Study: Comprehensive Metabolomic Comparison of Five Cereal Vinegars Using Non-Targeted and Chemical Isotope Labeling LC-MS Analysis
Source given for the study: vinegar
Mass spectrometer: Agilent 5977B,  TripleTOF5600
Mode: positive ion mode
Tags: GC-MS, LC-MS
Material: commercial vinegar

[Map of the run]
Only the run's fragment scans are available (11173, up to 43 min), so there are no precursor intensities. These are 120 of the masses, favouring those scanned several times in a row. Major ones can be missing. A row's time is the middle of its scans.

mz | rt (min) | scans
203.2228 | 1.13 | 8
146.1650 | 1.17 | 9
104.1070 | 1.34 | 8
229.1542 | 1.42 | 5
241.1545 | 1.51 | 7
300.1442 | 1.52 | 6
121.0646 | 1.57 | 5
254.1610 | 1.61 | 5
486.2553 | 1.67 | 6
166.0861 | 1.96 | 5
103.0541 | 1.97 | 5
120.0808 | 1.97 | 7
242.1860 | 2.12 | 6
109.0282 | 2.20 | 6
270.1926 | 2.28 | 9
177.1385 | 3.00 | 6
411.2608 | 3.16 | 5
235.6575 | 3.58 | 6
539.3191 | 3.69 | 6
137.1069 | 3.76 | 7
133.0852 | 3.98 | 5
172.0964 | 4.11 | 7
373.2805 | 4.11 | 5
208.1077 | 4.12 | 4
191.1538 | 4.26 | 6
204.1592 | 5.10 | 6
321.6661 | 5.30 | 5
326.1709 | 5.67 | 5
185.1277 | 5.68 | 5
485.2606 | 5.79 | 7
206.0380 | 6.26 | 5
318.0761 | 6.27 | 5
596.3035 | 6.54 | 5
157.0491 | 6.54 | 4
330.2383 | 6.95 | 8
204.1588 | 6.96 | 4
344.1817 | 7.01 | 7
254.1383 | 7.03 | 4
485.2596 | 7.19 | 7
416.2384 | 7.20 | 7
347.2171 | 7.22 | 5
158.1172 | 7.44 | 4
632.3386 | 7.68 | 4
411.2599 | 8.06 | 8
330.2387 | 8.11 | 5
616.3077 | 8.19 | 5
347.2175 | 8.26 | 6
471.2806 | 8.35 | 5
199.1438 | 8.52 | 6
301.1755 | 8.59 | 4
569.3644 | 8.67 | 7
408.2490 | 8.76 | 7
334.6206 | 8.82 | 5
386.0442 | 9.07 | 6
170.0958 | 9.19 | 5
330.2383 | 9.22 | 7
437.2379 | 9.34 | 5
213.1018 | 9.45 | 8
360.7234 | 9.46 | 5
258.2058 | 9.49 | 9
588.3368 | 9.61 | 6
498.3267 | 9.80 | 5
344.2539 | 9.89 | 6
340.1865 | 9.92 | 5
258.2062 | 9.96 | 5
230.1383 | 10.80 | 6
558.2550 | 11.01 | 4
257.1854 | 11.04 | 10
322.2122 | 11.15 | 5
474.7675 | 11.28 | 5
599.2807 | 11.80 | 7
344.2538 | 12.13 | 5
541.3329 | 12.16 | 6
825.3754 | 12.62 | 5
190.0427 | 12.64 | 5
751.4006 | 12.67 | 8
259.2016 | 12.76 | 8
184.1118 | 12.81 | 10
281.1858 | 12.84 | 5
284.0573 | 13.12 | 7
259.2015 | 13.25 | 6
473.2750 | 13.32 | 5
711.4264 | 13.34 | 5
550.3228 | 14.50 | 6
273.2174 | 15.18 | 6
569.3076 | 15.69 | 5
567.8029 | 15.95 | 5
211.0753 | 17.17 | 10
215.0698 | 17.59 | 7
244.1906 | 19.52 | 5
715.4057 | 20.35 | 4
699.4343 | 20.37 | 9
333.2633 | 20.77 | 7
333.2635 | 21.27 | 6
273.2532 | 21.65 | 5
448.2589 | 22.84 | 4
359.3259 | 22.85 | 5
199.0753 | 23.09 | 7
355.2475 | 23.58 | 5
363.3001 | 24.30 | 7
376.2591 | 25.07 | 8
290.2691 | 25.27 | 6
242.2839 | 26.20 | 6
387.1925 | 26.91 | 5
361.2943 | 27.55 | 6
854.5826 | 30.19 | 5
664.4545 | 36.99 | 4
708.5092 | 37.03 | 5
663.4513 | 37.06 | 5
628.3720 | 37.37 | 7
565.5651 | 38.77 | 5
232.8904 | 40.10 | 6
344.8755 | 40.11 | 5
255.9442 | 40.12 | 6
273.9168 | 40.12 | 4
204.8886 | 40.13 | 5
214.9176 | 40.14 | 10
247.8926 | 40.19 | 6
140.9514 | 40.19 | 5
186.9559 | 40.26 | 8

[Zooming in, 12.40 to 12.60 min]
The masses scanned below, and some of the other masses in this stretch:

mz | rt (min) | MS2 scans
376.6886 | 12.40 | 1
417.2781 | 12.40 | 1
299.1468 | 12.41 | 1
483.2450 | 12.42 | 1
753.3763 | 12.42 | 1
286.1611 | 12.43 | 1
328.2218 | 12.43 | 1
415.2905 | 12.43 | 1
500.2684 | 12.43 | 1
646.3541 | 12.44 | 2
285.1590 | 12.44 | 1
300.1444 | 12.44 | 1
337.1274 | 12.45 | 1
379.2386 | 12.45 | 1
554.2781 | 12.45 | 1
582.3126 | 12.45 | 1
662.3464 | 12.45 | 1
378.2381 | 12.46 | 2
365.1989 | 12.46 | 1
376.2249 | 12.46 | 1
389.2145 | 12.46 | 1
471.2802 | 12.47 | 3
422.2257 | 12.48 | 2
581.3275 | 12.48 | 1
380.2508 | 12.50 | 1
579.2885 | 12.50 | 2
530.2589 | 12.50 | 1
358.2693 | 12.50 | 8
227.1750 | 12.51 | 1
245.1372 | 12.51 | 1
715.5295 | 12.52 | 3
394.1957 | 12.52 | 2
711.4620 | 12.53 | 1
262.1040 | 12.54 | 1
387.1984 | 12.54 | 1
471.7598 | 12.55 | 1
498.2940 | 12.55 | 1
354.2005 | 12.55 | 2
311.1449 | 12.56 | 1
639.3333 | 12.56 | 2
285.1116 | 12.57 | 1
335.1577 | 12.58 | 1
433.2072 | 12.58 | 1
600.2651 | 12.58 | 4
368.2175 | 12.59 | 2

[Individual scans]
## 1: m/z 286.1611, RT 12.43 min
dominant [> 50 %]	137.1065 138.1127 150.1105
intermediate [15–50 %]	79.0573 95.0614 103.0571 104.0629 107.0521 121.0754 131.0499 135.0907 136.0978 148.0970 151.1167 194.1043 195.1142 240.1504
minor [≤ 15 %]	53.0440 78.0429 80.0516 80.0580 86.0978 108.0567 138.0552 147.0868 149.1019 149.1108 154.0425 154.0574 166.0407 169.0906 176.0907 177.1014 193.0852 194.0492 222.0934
By mass alone: 148.0970 C6H14NO3+, 136.0978 C5H14NO3+, 95.0614 C5H7N2+. Formula: undetermined. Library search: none.

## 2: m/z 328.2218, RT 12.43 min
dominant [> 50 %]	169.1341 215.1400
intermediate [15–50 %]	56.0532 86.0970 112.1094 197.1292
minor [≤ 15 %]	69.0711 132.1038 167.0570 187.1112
Likely formula C16H29N3O4 ([M+H]+, ion C16H30N3O4+). Likely class: Carboxylic acids and derivatives.
Fragment ions: 215.1400: C10H19N2O3+ (loss of C6H11NO); 197.1292: C10H17N2O2+ (loss of C6H13NO2); 187.1112: C13H15O+; 169.1341: C9H17N2O+ (loss of C7H13NO3); 167.0570: C8H9NO3+•; 86.0970: C5H12N+; 69.0711: C5H9+

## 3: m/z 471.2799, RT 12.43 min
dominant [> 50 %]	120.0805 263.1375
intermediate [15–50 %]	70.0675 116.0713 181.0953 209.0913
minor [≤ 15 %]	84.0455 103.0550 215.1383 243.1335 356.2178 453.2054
Likely formula C22H38N4O7 ([M+H]+, ion C22H39N4O7+).
Fragment ions: 243.1335: C11H19N2O4+; 215.1383: C10H19N2O3+; 209.0913: C10H13N2O3+; 120.0805: C8H10N+; 116.0713: C5H10NO2+; 84.0455: C4H6NO+

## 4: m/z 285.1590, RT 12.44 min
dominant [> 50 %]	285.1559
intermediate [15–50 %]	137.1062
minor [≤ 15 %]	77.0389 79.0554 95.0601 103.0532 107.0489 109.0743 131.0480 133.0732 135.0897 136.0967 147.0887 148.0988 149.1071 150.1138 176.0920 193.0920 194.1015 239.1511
By mass alone: 149.1071 C9H13N2+, 95.0601 C5H7N2+, 79.0554 C6H7+, 77.0389 C6H5+. Formula: undetermined. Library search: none.

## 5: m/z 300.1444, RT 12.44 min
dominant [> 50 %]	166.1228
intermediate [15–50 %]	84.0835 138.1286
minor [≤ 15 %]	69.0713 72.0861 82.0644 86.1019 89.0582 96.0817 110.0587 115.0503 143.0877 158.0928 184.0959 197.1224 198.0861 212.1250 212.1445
By mass alone: 138.1286 C9H16N+, 96.0817 C6H10N+. Formula: undetermined. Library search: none.

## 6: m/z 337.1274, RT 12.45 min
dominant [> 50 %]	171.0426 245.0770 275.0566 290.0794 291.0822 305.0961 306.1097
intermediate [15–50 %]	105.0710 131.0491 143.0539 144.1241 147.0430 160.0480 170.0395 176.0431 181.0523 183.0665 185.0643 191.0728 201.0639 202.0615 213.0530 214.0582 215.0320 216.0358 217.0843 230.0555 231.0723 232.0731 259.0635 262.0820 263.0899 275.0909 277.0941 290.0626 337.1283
By mass alone: 144.1241 C5H14N5+, 105.0710 C8H9+. Formula: undetermined. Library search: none.

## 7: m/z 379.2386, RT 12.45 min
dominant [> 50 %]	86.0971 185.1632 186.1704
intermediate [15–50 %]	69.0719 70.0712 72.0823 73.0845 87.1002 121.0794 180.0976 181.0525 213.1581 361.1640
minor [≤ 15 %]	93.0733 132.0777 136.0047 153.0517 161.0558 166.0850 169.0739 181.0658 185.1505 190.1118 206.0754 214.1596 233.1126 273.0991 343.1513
Tentative composition C20H32N3O4+. The selected precursor is its M+1 isotope peak.

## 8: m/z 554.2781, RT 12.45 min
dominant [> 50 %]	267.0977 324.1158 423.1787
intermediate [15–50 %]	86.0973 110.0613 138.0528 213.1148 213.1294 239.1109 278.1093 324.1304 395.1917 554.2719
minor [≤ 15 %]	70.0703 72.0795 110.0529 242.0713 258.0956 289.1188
By mass alone: 110.0613 C6H8NO+, 86.0973 C5H12N+. Often a marker: 86.0973 (leucine or isoleucine immonium); isomers are possible. Formula: undetermined. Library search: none.

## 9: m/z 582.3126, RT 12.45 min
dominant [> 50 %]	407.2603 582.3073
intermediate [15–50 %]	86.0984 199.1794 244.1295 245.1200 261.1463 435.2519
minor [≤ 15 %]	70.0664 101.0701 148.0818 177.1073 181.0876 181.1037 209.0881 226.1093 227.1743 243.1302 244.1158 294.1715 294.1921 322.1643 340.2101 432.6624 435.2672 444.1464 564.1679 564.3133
By mass alone: 101.0701 C4H9N2O+, 70.0664 C4H8N+. Formula: undetermined. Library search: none.

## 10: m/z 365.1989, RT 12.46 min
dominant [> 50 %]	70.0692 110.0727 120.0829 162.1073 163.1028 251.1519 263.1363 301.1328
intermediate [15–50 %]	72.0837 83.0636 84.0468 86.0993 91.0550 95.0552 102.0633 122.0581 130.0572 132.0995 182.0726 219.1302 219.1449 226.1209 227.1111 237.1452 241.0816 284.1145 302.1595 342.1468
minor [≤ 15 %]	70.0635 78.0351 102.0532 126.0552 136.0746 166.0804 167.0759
By mass alone: 91.0550 C7H7+, 78.0351 C5H4N+. Often a marker: 91.0550 (benzyl or tropylium); isomers are possible. Formula: undetermined. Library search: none.

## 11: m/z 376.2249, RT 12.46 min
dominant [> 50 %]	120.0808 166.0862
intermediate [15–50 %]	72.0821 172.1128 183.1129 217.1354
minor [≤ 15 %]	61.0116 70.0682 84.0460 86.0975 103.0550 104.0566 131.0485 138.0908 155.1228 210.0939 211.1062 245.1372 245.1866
By mass alone: 172.1128 C12H14N+, 120.0808 C8H10N+, 103.0550 C8H7+, 86.0975 C5H12N+. Often a marker: 120.0808 (phenylalanine immonium); isomers are possible. Formula: undetermined. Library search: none.

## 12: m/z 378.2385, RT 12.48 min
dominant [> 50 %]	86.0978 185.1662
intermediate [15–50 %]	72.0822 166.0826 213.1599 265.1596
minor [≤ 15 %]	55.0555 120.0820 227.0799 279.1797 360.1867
[M+H]+ of C20H31N3O4; a weak lead is Ile-Val-Phe, CCC(C)C(N)C(=O)NC(C(=O)NC(Cc1ccccc1)C(=O)O)C(C)C or something close to it. Likely class: Polypeptides.
Candidates for C20H31N3O4 [M+H]+, with the chance of each: Ile-Val-Phe, CCC(C)C(N)C(=O)NC(C(=O)NC(Cc1ccccc1)C(=O)O)C(C)C: 0.35; Leu-Val-Phe, CC(C)CC(N)C(=O)NC(C(=O)NC(Cc1ccccc1)C(=O)O)C(C)C: 0.04; Val-Ile-Phe, CCC(C)C(NC(=O)C(N)C(C)C)C(=O)NC(Cc1ccccc1)C(=O)O: 0.03; something else: 0.58
Fragment ions: 265.1596: C19H21O+; 213.1599: C11H21N2O2+ (loss of C9H11NO2); 185.1662: C10H21N2O+ (loss of C10H11NO3); 166.0826: C4H12N3O4+; 120.0820: C8H10N+

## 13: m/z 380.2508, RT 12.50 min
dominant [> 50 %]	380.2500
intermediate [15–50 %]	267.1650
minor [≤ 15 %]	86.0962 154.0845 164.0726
The ion is C18H35N3NaO4+. This ion alone may not settle the call.

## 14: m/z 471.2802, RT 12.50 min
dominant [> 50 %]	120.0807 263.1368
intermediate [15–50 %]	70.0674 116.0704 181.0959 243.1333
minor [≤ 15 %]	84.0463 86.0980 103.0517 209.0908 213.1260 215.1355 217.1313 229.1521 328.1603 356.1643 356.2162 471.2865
Likely formula C22H38N4O7 ([M+H]+, ion C22H39N4O7+).
Fragment ions: 471.2865: precursor; 356.2162: C17H30N3O5+ (loss of C5H9NO2); 243.1333: C11H19N2O4+; 209.0908: C10H13N2O3+; 120.0807: C8H10N+; 116.0704: C5H10NO2+

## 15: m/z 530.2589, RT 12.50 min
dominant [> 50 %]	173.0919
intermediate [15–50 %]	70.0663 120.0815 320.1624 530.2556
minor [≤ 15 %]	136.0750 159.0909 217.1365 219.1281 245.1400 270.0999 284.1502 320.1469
By mass alone: 173.0919 C7H13N2O3+, 120.0815 C8H10N+, 70.0663 C4H8N+. Often a marker: 120.0815 (phenylalanine immonium), 70.0663 (proline immonium); isomers are possible. Formula: undetermined. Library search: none.

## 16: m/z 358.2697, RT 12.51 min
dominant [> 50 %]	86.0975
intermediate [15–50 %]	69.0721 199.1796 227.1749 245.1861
Likely formula C18H35N3O4 ([M+H]+, ion C18H36N3O4+).
Candidates for C18H35N3O4 [M+H]+, with the chance of each: Leu-leu-leu, CC(C)CC(N)C(=O)NC(CC(C)C)C(=O)NC(CC(C)C)C(=O)O: 0.15; Ile-Ile-Ile, CCC(C)C(N)C(=O)NC(C(=O)NC(C(=O)O)C(C)CC)C(C)CC: 0.04; something else: 0.81
Fragment ions: 245.1861: C12H25N2O3+ (loss of C6H11NO); 227.1749: C12H23N2O2+ (loss of C6H13NO2); 199.1796: C11H23N2O+ (loss of C7H13NO3); 86.0975: C5H12N+

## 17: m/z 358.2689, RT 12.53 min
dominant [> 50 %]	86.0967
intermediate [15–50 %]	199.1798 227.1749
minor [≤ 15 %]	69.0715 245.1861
Likely formula C18H35N3O4 ([M+H]+, ion C18H36N3O4+).
Candidates for C18H35N3O4 [M+H]+, with the chance of each: Leu-leu-leu, CC(C)CC(N)C(=O)NC(CC(C)C)C(=O)NC(CC(C)C)C(=O)O: 0.15; Ile-Ile-Ile, CCC(C)C(N)C(=O)NC(C(=O)NC(C(=O)O)C(C)CC)C(C)CC: 0.04; something else: 0.81
Fragment ions: 245.1861: C12H25N2O3+ (loss of C6H11NO); 227.1749: C12H23N2O2+ (loss of C6H13NO2); 199.1798: C11H23N2O+ (loss of C7H13NO3); 86.0967: C5H12N+

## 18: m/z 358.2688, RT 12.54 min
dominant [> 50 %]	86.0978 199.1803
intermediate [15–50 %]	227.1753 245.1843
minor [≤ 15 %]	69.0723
The ion is C18H36N3O4+. A better scan would help confirm this.

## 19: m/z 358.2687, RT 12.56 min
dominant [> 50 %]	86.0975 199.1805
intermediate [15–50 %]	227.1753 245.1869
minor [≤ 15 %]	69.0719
Likely formula C18H35N3O4 ([M+H]+, ion C18H36N3O4+).
Candidates for C18H35N3O4 [M+H]+, with the chance of each: Leu-leu-leu, CC(C)CC(N)C(=O)NC(CC(C)C)C(=O)NC(CC(C)C)C(=O)O: 0.15; Ile-Ile-Ile, CCC(C)C(N)C(=O)NC(C(=O)NC(C(=O)O)C(C)CC)C(C)CC: 0.04; something else: 0.81
Fragment ions: 245.1869: C12H25N2O3+ (loss of C6H11NO); 227.1753: C12H23N2O2+ (loss of C6H13NO2); 199.1805: C11H23N2O+ (loss of C7H13NO3); 86.0975: C5H12N+

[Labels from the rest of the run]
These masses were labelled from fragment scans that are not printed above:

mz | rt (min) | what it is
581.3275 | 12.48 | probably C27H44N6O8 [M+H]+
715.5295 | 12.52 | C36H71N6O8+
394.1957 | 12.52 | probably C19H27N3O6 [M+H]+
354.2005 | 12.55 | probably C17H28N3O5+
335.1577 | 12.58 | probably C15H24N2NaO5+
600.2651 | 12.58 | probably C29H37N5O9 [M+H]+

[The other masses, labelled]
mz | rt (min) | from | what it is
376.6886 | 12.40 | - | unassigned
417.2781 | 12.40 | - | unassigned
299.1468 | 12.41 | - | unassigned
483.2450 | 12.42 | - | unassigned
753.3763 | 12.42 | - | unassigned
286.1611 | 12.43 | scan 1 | unassigned
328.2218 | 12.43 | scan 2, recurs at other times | probably C16H29N3O4 [M+H]+ (perhaps background, or a peak's tail)
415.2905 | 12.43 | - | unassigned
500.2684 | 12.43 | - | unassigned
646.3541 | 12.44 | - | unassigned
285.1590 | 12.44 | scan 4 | unassigned
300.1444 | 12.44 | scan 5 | unassigned
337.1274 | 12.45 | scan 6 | unassigned
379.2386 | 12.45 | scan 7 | perhaps an isotope peak of C20H32N3O4+
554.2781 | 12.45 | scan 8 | unassigned
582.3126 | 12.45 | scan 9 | unassigned
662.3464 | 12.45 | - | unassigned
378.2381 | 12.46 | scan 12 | tentatively Ile-Val-Phe or an isomer, C20H31N3O4 [M+H]+
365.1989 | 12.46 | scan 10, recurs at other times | unassigned (perhaps background, or a peak's tail)
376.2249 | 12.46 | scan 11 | unassigned
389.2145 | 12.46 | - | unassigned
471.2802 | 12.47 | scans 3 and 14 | probably C22H38N4O7 [M+H]+
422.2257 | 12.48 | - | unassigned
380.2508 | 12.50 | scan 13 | probably C18H35N3NaO4+
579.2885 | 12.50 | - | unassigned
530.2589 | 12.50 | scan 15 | unassigned
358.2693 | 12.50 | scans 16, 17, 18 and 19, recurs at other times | probably C18H35N3O4 [M+H]+ (perhaps background, or a peak's tail)
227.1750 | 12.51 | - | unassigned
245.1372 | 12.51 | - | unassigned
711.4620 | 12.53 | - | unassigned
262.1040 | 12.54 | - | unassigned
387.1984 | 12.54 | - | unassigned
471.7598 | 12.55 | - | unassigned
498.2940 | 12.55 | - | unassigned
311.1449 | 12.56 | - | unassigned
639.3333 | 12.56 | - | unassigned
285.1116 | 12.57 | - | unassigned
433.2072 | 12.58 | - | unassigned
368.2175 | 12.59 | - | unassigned